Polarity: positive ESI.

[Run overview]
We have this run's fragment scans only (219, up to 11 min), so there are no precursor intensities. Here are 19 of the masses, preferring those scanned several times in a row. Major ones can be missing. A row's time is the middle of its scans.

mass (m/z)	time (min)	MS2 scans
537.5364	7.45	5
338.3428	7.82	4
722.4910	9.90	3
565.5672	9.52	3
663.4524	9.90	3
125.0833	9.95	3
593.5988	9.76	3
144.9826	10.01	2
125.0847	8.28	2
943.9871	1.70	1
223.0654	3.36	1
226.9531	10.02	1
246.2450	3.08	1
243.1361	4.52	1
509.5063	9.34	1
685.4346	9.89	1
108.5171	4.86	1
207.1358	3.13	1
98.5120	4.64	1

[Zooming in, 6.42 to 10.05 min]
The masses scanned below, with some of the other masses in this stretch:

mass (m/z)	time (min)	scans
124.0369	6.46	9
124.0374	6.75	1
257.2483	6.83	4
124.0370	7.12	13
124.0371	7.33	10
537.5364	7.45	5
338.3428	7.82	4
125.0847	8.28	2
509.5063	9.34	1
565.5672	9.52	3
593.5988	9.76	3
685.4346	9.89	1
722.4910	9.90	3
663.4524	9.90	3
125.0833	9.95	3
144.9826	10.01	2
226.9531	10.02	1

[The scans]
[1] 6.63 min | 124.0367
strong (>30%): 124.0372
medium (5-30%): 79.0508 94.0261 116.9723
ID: Likely formula C4H7NO2 ([M+Na]+, ion C4H7NNaO2+). Confidence 0.77.
Peak assignments:
- 124.0372 C4H7NNaO2+ precursor
- 94.0261 C3H5NNaO+ (loss of CH2O)

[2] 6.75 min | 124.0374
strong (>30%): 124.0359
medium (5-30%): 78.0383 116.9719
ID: Ion formula probably C4H7NNaO2+. This scan alone may not settle the call.

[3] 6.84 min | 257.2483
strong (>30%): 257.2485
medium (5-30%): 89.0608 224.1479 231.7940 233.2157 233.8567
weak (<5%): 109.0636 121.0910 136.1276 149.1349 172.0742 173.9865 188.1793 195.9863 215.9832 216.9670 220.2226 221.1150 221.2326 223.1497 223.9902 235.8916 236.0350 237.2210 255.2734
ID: Composition C16H33O2+; not identified further. This scan alone may not settle the call.

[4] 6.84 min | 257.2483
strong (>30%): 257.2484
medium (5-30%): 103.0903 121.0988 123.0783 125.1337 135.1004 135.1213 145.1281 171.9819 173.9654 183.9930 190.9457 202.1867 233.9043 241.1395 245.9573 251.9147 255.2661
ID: Composition C16H33O2+; not identified further. This scan alone may not settle the call. Some main peaks are unassigned, so the spectrum may be mixed.

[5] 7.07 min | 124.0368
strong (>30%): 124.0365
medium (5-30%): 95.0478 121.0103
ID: Ion formula probably C4H7NNaO2+. This scan alone may not settle the call.

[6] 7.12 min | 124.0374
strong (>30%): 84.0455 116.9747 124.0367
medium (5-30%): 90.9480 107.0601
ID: Ion formula probably C4H7NNaO2+. This scan alone may not settle the call.

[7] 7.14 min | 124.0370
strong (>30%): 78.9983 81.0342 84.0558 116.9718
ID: Ion formula probably C4H7NNaO2+. This scan alone may not settle the call.

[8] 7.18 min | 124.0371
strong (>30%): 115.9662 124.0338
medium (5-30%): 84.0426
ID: Ion formula probably C4H7NNaO2+. This scan alone may not settle the call.

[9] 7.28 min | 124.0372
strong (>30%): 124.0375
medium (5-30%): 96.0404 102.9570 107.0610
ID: Ion formula probably C4H7NNaO2+. This scan alone may not settle the call.

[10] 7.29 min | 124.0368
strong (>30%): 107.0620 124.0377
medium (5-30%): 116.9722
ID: Ion formula probably C4H7NNaO2+. This scan alone may not settle the call.

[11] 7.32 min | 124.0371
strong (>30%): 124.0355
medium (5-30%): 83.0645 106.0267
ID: Ion formula probably C4H7NNaO2+. This scan alone may not settle the call. Confidence 0.65.
Possible structures for C4H7NO2 [M+Na]+ (probability):
- 2-aminocyclopropane-1-carboxylic acid, NC1CC1C(=O)O 0.14
- none of these 0.86
Peak assignments:
- 124.0355 C4H7NNaO2+ precursor
- 106.0267 C4H5NNaO+ (loss of H2O)

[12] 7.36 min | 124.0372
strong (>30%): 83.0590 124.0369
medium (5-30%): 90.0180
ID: Ion formula probably C4H7NNaO2+. This scan alone may not settle the call.

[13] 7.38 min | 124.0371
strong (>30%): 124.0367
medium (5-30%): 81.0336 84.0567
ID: Ion formula probably C4H7NNaO2+. This scan alone may not settle the call.

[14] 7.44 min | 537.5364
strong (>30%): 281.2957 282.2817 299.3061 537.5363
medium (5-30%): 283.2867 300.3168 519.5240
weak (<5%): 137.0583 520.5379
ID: Composition C34H69N2O2+; not identified further. This scan alone may not settle the call.

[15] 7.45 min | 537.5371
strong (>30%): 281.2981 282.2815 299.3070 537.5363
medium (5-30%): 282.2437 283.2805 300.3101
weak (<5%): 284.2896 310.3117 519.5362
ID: Composition C34H69N2O2+; not identified further. This scan alone may not settle the call.

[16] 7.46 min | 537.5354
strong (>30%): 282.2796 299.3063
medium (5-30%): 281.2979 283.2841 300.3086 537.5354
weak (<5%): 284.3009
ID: Tentatively N-[2-(hexadecanoylamino)ethyl]hexadecanamide, CCCCCCCCCCCCCCCC(=O)NCCNC(=O)CCCCCCCCCCCCCCC or a related isomer (C34H68N2O2, [M+H]+). This scan alone may not settle the call. Confidence 0.63.
Peak assignments:
- 537.5354 C34H69N2O2+ precursor
- 299.3063 C18H39N2O+
- 282.2796 C18H36NO+

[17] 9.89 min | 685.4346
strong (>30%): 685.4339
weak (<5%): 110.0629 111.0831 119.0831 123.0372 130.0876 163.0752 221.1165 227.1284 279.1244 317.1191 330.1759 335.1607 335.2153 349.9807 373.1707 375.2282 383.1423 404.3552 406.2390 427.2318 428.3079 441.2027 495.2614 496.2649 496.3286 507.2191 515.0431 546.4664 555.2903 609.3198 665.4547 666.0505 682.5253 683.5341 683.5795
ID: Composition C42H63NaO4P+; not identified further. This ion alone may not settle the call.

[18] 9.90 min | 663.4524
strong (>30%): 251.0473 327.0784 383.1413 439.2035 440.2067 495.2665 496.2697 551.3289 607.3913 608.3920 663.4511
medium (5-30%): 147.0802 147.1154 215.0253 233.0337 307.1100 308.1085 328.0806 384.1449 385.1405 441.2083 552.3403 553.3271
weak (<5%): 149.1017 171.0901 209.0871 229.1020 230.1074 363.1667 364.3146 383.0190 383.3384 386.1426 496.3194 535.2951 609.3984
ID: [M+H]+ of C42H63O4P. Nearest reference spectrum Tris(2,4-di-tert-butylphenyl)phosphate, CC(C)(C)c1cc(C(C)(C)C)ccc1OP(=O)(Oc1ccc(C(C)(C)C)cc1C(C)(C)C)Oc1ccc(C(C)(C)C)cc1C(C)(C)C; the fit is partial, so an isomer is as likely.
Peak assignments:
- 663.4511 C42H64O4P+ precursor
- 607.3913 C38H56O4P+ (loss of C4H8)
- 551.3289 C34H48O4P+ (loss of C8H16)
- 496.2697 C30H41O4P+•
- 495.2665 C30H40O4P+ (loss of C12H24)
- 439.2035 C26H32O4P+
- 383.1413 C22H24O4P+

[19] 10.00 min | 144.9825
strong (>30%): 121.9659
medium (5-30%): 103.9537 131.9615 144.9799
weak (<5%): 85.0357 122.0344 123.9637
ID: Likely inorganic or metal-containing ion. Confidence 0.80.

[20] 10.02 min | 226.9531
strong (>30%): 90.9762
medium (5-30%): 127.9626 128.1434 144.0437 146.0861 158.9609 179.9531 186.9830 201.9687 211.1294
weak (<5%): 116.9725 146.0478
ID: Likely salt cluster ion. Confidence 0.97.

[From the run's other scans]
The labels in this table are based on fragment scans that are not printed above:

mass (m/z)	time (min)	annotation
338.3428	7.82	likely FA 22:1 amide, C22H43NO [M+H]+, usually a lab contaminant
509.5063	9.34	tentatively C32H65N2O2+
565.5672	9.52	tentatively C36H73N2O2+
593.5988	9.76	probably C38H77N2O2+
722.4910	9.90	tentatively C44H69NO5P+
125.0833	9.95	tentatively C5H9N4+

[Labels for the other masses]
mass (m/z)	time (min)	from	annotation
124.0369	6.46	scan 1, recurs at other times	probably C4H7NO2 [M+Na]+ (perhaps background, or a peak's tail)
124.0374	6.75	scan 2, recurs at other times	tentatively C4H7NNaO2+ (perhaps background, or a peak's tail)
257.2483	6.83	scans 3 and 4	probably C16H33O2+
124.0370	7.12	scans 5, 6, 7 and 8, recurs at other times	tentatively C4H7NNaO2+ (perhaps background, or a peak's tail)
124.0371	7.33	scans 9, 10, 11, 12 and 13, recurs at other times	tentatively C4H7NNaO2+ (perhaps background, or a peak's tail)
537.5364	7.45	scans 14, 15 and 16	tentatively N-[2-(hexadecanoylamino)ethyl]hexadecanamide or an isomer, C34H68N2O2 [M+H]+, usually a lab contaminant
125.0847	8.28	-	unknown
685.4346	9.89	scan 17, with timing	probably [M+Na]+ of the molecule that gives 663.4524 (tentatively Tris(2,4-di-tert-butylphenyl)phosphate or an isomer), usually a lab contaminant
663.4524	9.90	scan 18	tentatively Tris(2,4-di-tert-butylphenyl)phosphate or an isomer, C42H63O4P [M+H]+, usually a lab contaminant
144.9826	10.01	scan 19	probably an inorganic or metal-containing ion
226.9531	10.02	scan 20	probably a salt cluster ion

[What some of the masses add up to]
- At 9.90 min, 2 masses probably come from one molecule, tentatively Tris(2,4-di-tert-butylphenyl)phosphate or an isomer (C42H63O4P), usually a lab contaminant: 663.4524 [M+H]+ and 685.4346 [M+Na]+.